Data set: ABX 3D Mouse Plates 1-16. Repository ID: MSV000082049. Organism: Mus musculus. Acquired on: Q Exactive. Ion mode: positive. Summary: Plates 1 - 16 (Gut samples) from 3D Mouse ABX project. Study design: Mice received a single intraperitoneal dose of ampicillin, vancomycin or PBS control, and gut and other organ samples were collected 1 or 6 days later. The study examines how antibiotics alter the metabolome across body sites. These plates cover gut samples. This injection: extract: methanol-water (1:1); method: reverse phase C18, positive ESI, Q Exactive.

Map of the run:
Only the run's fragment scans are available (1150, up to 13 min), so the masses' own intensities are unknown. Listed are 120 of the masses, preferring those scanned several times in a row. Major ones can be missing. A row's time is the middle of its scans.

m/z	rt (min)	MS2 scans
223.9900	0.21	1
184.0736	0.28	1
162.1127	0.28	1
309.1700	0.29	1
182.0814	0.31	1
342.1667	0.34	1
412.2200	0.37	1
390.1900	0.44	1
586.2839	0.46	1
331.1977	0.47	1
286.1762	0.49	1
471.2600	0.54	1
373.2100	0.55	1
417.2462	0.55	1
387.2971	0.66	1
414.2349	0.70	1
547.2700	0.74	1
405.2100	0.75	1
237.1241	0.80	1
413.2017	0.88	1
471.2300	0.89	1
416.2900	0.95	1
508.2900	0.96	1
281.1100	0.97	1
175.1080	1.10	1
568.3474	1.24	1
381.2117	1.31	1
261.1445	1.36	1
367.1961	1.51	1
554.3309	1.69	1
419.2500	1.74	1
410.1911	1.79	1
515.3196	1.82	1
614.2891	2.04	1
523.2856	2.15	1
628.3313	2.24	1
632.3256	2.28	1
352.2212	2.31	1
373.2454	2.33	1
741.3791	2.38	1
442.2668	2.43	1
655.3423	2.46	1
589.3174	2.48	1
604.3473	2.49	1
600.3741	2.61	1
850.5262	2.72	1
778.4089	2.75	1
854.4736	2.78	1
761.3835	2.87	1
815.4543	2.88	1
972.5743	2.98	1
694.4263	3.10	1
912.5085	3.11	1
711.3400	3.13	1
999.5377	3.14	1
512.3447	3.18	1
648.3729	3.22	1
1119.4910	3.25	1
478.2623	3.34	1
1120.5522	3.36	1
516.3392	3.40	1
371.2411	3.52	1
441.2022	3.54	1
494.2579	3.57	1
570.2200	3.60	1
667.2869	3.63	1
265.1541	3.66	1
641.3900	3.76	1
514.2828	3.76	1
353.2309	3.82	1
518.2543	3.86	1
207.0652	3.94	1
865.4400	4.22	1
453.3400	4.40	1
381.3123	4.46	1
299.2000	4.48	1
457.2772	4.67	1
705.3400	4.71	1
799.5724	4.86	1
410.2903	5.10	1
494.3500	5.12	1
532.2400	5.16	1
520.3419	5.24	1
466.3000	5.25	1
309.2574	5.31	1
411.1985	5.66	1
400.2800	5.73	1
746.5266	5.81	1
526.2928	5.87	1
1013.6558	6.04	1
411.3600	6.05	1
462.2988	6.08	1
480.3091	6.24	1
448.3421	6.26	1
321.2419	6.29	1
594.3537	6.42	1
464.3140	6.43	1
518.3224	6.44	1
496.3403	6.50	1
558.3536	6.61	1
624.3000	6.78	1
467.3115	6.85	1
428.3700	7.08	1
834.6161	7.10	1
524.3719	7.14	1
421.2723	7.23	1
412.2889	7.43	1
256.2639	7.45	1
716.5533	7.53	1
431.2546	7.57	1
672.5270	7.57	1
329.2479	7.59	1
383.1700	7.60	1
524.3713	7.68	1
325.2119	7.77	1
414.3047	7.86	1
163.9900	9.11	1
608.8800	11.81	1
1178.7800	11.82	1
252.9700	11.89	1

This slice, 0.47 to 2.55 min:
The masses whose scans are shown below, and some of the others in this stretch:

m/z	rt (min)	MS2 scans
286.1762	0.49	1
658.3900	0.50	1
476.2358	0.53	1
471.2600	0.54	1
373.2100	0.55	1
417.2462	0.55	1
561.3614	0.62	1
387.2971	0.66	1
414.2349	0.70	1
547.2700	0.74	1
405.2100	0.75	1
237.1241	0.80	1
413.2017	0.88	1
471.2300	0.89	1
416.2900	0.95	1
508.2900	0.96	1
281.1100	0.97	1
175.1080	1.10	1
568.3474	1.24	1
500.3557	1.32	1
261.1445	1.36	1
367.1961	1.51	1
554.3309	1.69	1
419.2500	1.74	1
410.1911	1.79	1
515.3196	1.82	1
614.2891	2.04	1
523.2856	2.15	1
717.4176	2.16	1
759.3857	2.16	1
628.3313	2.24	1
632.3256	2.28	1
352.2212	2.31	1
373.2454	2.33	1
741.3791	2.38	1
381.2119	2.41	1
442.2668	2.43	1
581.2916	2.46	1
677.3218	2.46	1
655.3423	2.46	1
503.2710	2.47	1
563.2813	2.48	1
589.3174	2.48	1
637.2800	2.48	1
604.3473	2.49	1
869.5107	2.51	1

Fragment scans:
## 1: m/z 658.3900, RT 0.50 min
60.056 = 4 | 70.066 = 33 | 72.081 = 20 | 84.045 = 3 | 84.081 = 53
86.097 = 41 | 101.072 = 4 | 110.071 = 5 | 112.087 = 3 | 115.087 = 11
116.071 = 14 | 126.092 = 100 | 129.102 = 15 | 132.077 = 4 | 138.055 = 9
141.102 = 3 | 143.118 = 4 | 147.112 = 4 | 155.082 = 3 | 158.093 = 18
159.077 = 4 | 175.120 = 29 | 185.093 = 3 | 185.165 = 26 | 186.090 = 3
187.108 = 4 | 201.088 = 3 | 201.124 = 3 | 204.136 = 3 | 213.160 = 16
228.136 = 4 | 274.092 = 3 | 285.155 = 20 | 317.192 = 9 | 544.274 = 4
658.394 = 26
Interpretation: C28H52N9O9+; most likely C28H51N9O9 as [M+H]+. No structure assigned. Class: Polypeptides.
Fragment ions:
- 70.066: C4H8N+
- 72.081: C4H10N+
- 84.081: C5H10N+
- 86.097: C5H12N+
- 110.071: C5H8N3+
- 115.087: C5H11N2O+
- 116.071: C5H10NO2+
- 126.092: C7H12NO+
- 132.077: C4H10N3O2+
- 138.055: C7H8NO2+
- 158.093: C6H12N3O2+
- 175.120: C6H15N4O2+
- 185.165: C10H21N2O+
- 187.108: C8H15N2O3+
- 213.160: C11H21N2O2+
- 658.394: C28H52N9O9+ (precursor)

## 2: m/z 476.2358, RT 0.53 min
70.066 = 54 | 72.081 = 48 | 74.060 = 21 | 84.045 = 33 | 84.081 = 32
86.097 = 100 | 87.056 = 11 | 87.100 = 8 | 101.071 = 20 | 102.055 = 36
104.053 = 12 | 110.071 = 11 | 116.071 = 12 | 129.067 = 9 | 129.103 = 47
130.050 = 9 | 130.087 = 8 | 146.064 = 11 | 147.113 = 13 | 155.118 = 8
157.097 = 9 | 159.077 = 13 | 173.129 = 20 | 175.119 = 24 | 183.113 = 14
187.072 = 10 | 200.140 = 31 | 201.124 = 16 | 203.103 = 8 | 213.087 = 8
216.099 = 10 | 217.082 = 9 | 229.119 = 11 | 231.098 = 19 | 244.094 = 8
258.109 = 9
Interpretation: Composition C19H34N5O9+; not identified further.
Fragment ions:
- 70.066: C4H8N+
- 72.081: C4H10N+
- 74.060: C3H8NO+
- 84.045: C4H6NO+
- 84.081: C5H10N+
- 86.097: C5H12N+
- 87.056: C3H7N2O+
- 101.071: C4H9N2O+
- 102.055: C4H8NO2+
- 110.071: C5H8N3+
- 116.071: C5H10NO2+
- 129.067: C5H9N2O2+
- 130.050: C5H8NO3+
- 130.087: C6H12NO2+
- 147.113: C6H15N2O2+
- 155.118: C8H15N2O+
- 157.097: C7H13N2O2+
- 159.077: C6H11N2O3+
- 173.129: C8H17N2O2+
- 175.119: C6H15N4O2+
- 183.113: C9H15N2O2+
- 187.072: C7H11N2O4+
- 200.140: C9H18N3O2+
- 201.124: C9H17N2O3+
- 203.103: C8H15N2O4+
- 213.087: C9H13N2O4+
- 216.099: C8H14N3O4+
- 217.082: C8H13N2O5+
- 229.119: C10H17N2O4+
- 231.098: C9H15N2O5+
- 244.094: C9H14N3O5+
- 258.109: C10H16N3O5+

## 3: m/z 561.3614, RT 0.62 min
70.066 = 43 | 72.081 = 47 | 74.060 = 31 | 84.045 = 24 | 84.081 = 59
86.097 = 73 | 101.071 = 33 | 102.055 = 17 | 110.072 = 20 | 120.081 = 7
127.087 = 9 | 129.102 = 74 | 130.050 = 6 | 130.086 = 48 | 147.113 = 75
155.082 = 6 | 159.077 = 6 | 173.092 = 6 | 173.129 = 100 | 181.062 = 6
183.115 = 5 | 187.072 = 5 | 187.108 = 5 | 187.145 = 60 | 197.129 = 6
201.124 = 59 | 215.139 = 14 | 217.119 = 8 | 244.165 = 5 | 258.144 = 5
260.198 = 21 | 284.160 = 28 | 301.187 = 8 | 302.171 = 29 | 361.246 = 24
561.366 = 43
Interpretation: C25H49N6O8+; most likely C25H48N6O8 as [M+H]+. No structure assigned.
Fragment ions:
- 70.066: C4H8N+
- 72.081: C4H10N+
- 74.060: C3H8NO+
- 84.045: C4H6NO+
- 84.081: C5H10N+
- 86.097: C5H12N+
- 101.071: C4H9N2O+
- 102.055: C4H8NO2+
- 110.072: C5H8N3+
- 120.081: C8H10N+
- 127.087: C6H11N2O+
- 130.050: C5H8NO3+
- 130.086: C6H12NO2+
- 147.113: C6H15N2O2+
- 155.082: C7H11N2O2+
- 159.077: C6H11N2O3+
- 173.092: C7H13N2O3+
- 173.129: C8H17N2O2+
- 181.062: C8H9N2O3+
- 187.072: C7H11N2O4+
- 187.108: C8H15N2O3+
- 187.145: C9H19N2O2+
- 197.129: C10H17N2O2+
- 201.124: C9H17N2O3+
- 215.139: C10H19N2O3+
- 244.165: C11H22N3O3+
- 260.198: C12H26N3O3+
- 284.160: C13H22N3O4+
- 301.187: C13H25N4O4+
- 302.171: C13H24N3O5+
- 361.246: C16H33N4O5+
- 561.366: C25H49N6O8+ (precursor)

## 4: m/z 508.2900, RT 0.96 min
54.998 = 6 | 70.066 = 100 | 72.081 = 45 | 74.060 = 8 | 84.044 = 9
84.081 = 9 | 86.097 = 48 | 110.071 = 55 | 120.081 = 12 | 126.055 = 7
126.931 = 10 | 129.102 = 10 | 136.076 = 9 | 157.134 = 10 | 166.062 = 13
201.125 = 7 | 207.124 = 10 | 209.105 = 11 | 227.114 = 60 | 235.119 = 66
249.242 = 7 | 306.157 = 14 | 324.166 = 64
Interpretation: C23H43KN5O5+; most likely C23H43N5O5 as [M+K]+. No structure assigned. This ion alone may not settle the call.
Fragment ions:
- 70.066: C4H8N+
- 72.081: C4H10N+
- 74.060: C3H8NO+
- 84.044: C4H6NO+
- 84.081: C5H10N+
- 86.097: C5H12N+
- 110.071: C5H8N3+
- 120.081: C8H10N+
- 126.055: C6H8NO2+
- 136.076: C8H10NO+
- 157.134: C8H17N2O+
- 166.062: C7H8N3O2+
- 207.124: C10H15N4O+
- 227.114: C9H15N4O3+
- 235.119: C11H15N4O2+
- 324.166: C14H22N5O4+

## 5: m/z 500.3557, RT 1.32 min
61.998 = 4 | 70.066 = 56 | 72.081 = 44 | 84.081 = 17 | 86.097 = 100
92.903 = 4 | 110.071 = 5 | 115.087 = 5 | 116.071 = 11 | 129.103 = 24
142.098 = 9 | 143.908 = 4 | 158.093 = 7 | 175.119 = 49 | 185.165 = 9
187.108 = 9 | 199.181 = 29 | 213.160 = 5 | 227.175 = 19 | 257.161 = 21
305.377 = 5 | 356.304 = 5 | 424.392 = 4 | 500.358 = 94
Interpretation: C23H46N7O5+; most likely C23H45N7O5 as [M+H]+. No structure assigned.
Fragment ions:
- 70.066: C4H8N+
- 72.081: C4H10N+
- 84.081: C5H10N+
- 86.097: C5H12N+
- 110.071: C5H8N3+
- 115.087: C5H11N2O+
- 116.071: C5H10NO2+
- 142.098: C6H12N3O+
- 158.093: C6H12N3O2+
- 175.119: C6H15N4O2+
- 185.165: C10H21N2O+
- 187.108: C8H15N2O3+
- 199.181: C11H23N2O+
- 213.160: C11H21N2O2+
- 227.175: C12H23N2O2+
- 257.161: C11H21N4O3+
- 500.358: C23H46N7O5+ (precursor)

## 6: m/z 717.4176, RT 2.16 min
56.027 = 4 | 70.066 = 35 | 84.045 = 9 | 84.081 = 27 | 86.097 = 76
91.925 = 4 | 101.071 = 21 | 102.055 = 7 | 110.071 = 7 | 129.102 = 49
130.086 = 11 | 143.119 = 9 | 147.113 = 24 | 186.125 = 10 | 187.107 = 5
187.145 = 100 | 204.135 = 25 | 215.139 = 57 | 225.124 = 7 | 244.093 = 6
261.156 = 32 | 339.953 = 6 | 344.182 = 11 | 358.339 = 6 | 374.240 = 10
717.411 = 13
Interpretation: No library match. No formula scored well. Low-mass fragments fit 147.113 C6H15N2O2+, 143.119 C7H15N2O+, 110.071 C5H8N3+, 102.055 C4H8NO2+, 101.071 C4H9N2O+, 86.097 C5H12N+, 84.081 C5H10N+, 84.045 C4H6NO+, 70.066 C4H8N+. Possible markers: 86.097 (leucine or isoleucine immonium), 84.081 (lysine or pipecolate immonium), 70.066 (proline immonium).

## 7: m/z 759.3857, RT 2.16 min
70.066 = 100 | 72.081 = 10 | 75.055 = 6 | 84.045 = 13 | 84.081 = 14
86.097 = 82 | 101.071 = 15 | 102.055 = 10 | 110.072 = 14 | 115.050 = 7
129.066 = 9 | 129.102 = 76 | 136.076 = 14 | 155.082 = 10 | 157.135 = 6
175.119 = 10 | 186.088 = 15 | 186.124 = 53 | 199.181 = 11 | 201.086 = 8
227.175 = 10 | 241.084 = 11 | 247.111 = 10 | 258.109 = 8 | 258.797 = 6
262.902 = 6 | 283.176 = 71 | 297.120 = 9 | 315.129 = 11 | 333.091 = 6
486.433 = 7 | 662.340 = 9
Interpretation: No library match. No formula scored well. Low-mass fragments fit 155.082 C7H11N2O2+, 136.076 C8H10NO+, 129.066 C5H9N2O2+, 115.050 C4H7N2O2+, 102.055 C4H8NO2+, 101.071 C4H9N2O+, 86.097 C5H12N+, 84.081 C5H10N+, 84.045 C4H6NO+, 75.055 C2H7N2O+, 72.081 C4H10N+, 70.066 C4H8N+. Possible markers: 86.097 (leucine or isoleucine immonium), 70.066 (proline immonium).

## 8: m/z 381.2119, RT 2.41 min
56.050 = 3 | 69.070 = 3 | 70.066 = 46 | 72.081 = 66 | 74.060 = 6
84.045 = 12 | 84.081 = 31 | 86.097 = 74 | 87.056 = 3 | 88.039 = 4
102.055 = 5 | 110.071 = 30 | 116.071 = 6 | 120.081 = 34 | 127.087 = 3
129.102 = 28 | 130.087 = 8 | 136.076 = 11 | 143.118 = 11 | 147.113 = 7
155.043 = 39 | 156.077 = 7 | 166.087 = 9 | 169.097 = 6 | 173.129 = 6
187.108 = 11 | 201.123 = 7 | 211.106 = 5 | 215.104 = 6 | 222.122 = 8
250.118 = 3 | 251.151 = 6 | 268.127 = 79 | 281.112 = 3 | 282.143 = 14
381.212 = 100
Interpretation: C16H30N4NaO5+; most likely C16H30N4O5 as [M+Na]+. No structure assigned.
Fragment ions:
- 56.050: C3H6N+
- 70.066: C4H8N+
- 72.081: C4H10N+
- 74.060: C3H8NO+
- 84.045: C4H6NO+
- 84.081: C5H10N+
- 86.097: C5H12N+
- 88.039: C3H6NO2+
- 102.055: C4H8NO2+
- 110.071: C5H8N3+
- 116.071: C5H10NO2+
- 120.081: C8H10N+
- 130.087: C6H12NO2+
- 136.076: C8H10NO+
- 143.118: C7H15N2O+
- 147.113: C6H15N2O2+
- 155.043: C4H8N2NaO3+
- 156.077: C6H10N3O2+
- 166.087: C9H12NO2+
- 169.097: C8H13N2O2+
- 173.129: C8H17N2O2+
- 187.108: C8H15N2O3+ (loss of C8H15N2NaO2)
- 211.106: C8H16N2NaO3+ (loss of C8H14N2O2)
- 222.122: C9H17N3NaO2+ (loss of C7H13NO3)
- 251.151: C12H19N4O2+
- 268.127: C10H19N3NaO4+ (loss of C6H11NO)
- 282.143: C11H21N3NaO4+ (loss of C5H9NO)
- 381.212: C16H30N4NaO5+ (precursor)

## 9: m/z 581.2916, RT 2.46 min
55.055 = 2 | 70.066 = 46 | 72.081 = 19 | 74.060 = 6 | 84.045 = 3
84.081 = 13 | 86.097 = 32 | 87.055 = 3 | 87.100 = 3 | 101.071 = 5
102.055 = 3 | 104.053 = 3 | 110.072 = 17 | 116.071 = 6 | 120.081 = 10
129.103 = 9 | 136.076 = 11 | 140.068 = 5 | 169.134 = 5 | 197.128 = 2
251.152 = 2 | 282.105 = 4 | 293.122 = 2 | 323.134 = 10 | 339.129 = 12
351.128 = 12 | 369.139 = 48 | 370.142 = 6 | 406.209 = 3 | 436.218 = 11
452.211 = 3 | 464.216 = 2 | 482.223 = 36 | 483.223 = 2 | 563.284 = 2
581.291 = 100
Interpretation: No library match. Formula candidates: C24H42N6NaO9+, score 0.17. Low-mass fragments fit 169.134 C9H17N2O+, 120.081 C8H10N+, 116.071 C5H10NO2+, 110.072 C5H8N3+, 102.055 C4H8NO2+, 101.071 C4H9N2O+, 87.055 C3H7N2O+, 86.097 C5H12N+, 84.081 C5H10N+, 84.045 C4H6NO+, 74.060 C3H8NO+, 72.081 C4H10N+, 70.066 C4H8N+. Possible markers: 120.081 (phenylalanine immonium), 110.072 (histidine immonium), 86.097 (leucine or isoleucine immonium).

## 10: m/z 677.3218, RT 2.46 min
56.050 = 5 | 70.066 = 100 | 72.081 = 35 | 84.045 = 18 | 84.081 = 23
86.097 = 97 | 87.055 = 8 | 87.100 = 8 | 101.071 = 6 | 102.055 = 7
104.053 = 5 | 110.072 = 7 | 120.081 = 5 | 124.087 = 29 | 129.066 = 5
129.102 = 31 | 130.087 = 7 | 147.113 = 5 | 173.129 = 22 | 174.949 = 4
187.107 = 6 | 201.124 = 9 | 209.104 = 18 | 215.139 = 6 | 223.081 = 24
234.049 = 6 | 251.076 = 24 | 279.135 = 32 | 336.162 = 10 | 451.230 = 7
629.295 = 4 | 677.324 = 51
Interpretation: Tentative composition C28H46N8NaO10+. This ion alone may not settle the call.
Fragment ions:
- 56.050: C3H6N+
- 70.066: C4H8N+
- 72.081: C4H10N+
- 84.045: C4H6NO+
- 84.081: C5H10N+
- 86.097: C5H12N+
- 87.055: C3H7N2O+
- 101.071: C4H9N2O+
- 102.055: C4H8NO2+
- 110.072: C5H8N3+
- 120.081: C8H10N+
- 124.087: C6H10N3+
- 129.066: C5H9N2O2+
- 130.087: C6H12NO2+
- 147.113: C6H15N2O2+
- 173.129: C8H17N2O2+
- 187.107: C8H15N2O3+
- 201.124: C9H17N2O3+
- 209.104: C9H13N4O2+
- 215.139: C10H19N2O3+
- 677.324: C28H46N8NaO10+ (precursor)

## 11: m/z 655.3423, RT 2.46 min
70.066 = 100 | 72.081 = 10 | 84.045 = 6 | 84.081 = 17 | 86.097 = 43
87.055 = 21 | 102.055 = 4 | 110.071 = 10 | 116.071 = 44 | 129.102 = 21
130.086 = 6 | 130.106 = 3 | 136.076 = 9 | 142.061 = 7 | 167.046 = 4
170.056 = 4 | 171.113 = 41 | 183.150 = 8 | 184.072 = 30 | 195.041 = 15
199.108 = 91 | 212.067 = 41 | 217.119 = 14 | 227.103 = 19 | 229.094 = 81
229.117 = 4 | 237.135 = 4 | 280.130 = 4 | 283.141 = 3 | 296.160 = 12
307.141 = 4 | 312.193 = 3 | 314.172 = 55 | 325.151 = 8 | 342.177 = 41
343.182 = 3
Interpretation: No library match. No formula scored well. Low-mass fragments fit 171.113 C8H15N2O2+, 142.061 C5H8N3O2+, 136.076 C8H10NO+, 130.086 C6H12NO2+, 116.071 C5H10NO2+, 110.071 C5H8N3+, 87.055 C3H7N2O+, 86.097 C5H12N+, 84.081 C5H10N+, 84.045 C4H6NO+, 72.081 C4H10N+, 70.066 C4H8N+. Possible markers: 84.081 (lysine or pipecolate immonium), 70.066 (proline immonium).

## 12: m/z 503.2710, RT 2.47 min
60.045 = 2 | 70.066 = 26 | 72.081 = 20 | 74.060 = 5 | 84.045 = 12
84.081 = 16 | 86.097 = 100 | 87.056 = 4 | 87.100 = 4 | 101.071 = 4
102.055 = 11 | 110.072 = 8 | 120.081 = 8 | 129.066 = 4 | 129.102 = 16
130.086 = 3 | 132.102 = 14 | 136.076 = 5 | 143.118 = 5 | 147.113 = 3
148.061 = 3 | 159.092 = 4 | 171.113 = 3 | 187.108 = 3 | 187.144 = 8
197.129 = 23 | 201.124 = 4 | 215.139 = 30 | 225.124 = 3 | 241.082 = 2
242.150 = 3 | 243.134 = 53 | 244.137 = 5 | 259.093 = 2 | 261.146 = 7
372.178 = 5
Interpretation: C22H39N4O9+; most likely C22H38N4O9 as [M+H]+. No structure assigned.
Candidates for C22H38N4O9 [M+H]+, with the chance of each:
- CC(C)CC(N)C(=O)NC(CCC(=O)O)C(=O)NC(CCC(=O)O)C(=O)NC(CC(C)C)C(=O)O, p=0.13
- other, p=0.87
Fragment ions:
- 70.066: C4H8N+
- 72.081: C4H10N+
- 74.060: C3H8NO+
- 84.045: C4H6NO+
- 84.081: C5H10N+
- 86.097: C5H12N+
- 101.071: C4H9N2O+
- 102.055: C4H8NO2+
- 110.072: C5H8N3+
- 120.081: C8H10N+
- 129.066: C5H9N2O2+
- 132.102: C6H14NO2+
- 136.076: C8H10NO+
- 143.118: C7H15N2O+
- 187.144: C9H19N2O2+
- 197.129: C10H17N2O2+
- 215.139: C10H19N2O3+
- 243.134: C11H19N2O4+
- 261.146: C11H21N2O5+
- 372.178: C16H26N3O7+ (loss of C6H13NO2)

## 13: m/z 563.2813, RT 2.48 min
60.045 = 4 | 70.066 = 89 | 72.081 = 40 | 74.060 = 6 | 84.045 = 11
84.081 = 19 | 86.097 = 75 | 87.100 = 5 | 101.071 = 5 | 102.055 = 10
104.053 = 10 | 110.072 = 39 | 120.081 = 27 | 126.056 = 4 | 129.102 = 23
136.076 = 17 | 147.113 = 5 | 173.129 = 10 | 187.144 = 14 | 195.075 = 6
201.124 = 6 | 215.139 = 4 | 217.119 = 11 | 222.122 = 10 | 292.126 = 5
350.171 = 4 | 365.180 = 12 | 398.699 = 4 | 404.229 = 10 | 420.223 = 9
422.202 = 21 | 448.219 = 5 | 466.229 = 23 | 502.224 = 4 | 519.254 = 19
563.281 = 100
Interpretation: Tentative composition C24H40N6NaO8+.
Fragment ions:
- 60.045: C2H6NO+
- 70.066: C4H8N+
- 72.081: C4H10N+
- 74.060: C3H8NO+
- 84.045: C4H6NO+
- 84.081: C5H10N+
- 86.097: C5H12N+
- 101.071: C4H9N2O+
- 102.055: C4H8NO2+
- 110.072: C5H8N3+
- 120.081: C8H10N+
- 126.056: C6H8NO2+
- 136.076: C8H10NO+
- 147.113: C6H15N2O2+
- 173.129: C8H17N2O2+
- 187.144: C9H19N2O2+
- 195.075: C7H12N2NaO3+
- 201.124: C9H17N2O3+
- 215.139: C10H19N2O3+
- 217.119: C9H17N2O4+
- 222.122: C9H17N3NaO2+
- 292.126: C9H18N5O6+
- 350.171: C17H24N3O5+
- 422.202: C17H29N5NaO6+ (loss of C7H11NO2)
- 519.254: C22H36N6NaO7+ (loss of C2H4O)
- 563.281: C24H40N6NaO8+ (precursor)

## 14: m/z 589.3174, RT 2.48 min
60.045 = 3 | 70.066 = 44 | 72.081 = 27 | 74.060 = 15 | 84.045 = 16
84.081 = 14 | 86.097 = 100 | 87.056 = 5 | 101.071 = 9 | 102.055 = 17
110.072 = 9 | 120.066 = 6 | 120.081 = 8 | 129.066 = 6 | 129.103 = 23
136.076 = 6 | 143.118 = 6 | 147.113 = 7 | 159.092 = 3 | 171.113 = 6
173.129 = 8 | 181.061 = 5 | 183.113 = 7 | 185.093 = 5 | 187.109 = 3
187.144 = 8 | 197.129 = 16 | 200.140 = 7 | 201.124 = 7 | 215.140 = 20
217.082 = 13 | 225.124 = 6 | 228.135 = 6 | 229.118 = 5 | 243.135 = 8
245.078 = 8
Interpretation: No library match. Formula candidates: C24H49N2O14+, score 0.13. Low-mass fragments fit 173.129 C8H17N2O2+, 147.113 C6H15N2O2+, 143.118 C7H15N2O+, 136.076 C8H10NO+, 129.066 C5H9N2O2+, 120.081 C8H10N+, 120.066 C4H10NO3+, 102.055 C4H8NO2+, 101.071 C4H9N2O+, 87.056 C3H7N2O+, 86.097 C5H12N+, 84.081 C5H10N+, 84.045 C4H6NO+, 74.060 C3H8NO+, 72.081 C4H10N+, 70.066 C4H8N+. Possible markers: 86.097 (leucine or isoleucine immonium), 84.045 (glutamate or glutamine fragment), 70.066 (proline immonium).

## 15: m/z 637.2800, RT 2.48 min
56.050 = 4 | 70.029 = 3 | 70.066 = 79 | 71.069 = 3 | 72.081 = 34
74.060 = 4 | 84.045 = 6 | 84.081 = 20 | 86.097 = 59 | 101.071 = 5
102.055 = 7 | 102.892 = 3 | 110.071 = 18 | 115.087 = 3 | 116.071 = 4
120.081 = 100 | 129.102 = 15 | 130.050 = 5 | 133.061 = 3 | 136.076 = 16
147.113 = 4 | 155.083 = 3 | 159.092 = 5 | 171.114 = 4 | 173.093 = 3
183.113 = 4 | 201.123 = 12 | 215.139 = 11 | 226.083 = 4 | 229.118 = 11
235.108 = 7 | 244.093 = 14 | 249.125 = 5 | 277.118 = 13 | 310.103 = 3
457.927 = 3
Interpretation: C28H41N6O11+; most likely C28H40N6O11 as [M+H]+. No structure assigned.
Candidates for C28H40N6O11 [M+H]+, with the chance of each:
- CC(C)CC(N)C(=O)NC(CC(=O)O)C(=O)NC(Cc1ccccc1)C(=O)NC(CCC(=O)O)C(=O)NC(CC(N)=O)C(=O)O (in silico), p=0.12
- other, p=0.88
Fragment ions:
- 70.066: C4H8N+
- 72.081: C4H10N+
- 84.045: C4H6NO+
- 84.081: C5H10N+
- 86.097: C5H12N+
- 101.071: C4H9N2O+
- 102.055: C4H8NO2+
- 110.071: C5H8N3+
- 116.071: C5H10NO2+
- 120.081: C8H10N+
- 130.050: C5H8NO3+
- 136.076: C8H10NO+
- 159.092: C10H11N2+
- 183.113: C9H15N2O2+
- 201.123: C9H17N2O3+
- 215.139: C10H19N2O3+
- 229.118: C10H17N2O4+
- 235.108: C12H15N2O3+
- 244.093: C9H14N3O5+
- 249.125: C13H17N2O3+
- 277.118: C14H17N2O4+

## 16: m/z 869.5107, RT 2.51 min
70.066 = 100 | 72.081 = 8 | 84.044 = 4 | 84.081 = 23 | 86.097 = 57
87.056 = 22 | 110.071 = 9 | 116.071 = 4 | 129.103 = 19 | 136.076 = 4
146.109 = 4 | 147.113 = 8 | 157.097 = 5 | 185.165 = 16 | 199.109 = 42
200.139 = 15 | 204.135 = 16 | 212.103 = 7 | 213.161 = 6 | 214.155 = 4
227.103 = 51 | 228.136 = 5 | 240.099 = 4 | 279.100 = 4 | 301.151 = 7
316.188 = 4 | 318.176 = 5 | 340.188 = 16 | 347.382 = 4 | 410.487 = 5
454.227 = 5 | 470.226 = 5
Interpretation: C39H69N10O12+; most likely C39H68N10O12 as [M+H]+. No structure assigned.
Fragment ions:
- 70.066: C4H8N+
- 72.081: C4H10N+
- 84.044: C4H6NO+
- 84.081: C5H10N+
- 86.097: C5H12N+
- 87.056: C3H7N2O+
- 110.071: C5H8N3+
- 136.076: C8H10NO+
- 147.113: C6H15N2O2+
- 157.097: C7H13N2O2+
- 185.165: C10H21N2O+
- 199.109: C9H15N2O3+
- 200.139: C9H18N3O2+
- 204.135: C8H18N3O3+
- 212.103: C9H14N3O3+
- 213.161: C11H21N2O2+
- 214.155: C10H20N3O2+
- 227.103: C10H15N2O4+

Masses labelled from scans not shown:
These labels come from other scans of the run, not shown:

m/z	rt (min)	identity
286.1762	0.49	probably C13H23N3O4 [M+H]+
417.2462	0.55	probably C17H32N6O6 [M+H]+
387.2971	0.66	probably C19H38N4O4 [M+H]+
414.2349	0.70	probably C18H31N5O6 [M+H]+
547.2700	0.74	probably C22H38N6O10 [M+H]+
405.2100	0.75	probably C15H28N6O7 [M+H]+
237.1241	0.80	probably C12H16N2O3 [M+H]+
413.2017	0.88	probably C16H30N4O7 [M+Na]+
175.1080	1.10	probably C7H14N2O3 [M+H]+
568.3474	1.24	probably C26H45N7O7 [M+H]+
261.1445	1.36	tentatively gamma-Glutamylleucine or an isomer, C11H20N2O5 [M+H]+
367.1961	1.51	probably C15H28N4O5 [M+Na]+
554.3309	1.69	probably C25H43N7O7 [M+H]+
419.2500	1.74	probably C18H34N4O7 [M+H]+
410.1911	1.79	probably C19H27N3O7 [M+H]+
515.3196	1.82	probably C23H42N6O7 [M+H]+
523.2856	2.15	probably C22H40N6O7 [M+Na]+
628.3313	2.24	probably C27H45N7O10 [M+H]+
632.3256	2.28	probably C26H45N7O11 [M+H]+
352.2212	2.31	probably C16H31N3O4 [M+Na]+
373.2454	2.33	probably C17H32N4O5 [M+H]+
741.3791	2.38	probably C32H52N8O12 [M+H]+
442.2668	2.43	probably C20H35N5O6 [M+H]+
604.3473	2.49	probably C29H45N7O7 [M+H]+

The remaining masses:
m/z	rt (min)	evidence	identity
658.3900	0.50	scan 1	probably C28H51N9O9 [M+H]+
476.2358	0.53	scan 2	C19H34N5O9+
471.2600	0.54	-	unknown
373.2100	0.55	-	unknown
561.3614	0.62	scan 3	probably C25H48N6O8 [M+H]+
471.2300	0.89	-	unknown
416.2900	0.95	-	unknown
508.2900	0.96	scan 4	probably C23H43N5O5 [M+K]+
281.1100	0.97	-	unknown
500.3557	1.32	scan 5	probably C23H45N7O5 [M+H]+
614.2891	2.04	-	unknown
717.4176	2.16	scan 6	unknown
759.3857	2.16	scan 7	unknown
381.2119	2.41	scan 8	probably C16H30N4O5 [M+Na]+
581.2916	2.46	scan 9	unknown
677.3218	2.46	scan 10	tentatively C28H46N8NaO10+
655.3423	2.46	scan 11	unknown
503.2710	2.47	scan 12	probably C22H38N4O9 [M+H]+
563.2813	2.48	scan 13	tentatively C24H40N6NaO8+
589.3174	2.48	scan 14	unknown
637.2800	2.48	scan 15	probably C28H40N6O11 [M+H]+
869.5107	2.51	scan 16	probably C39H68N10O12 [M+H]+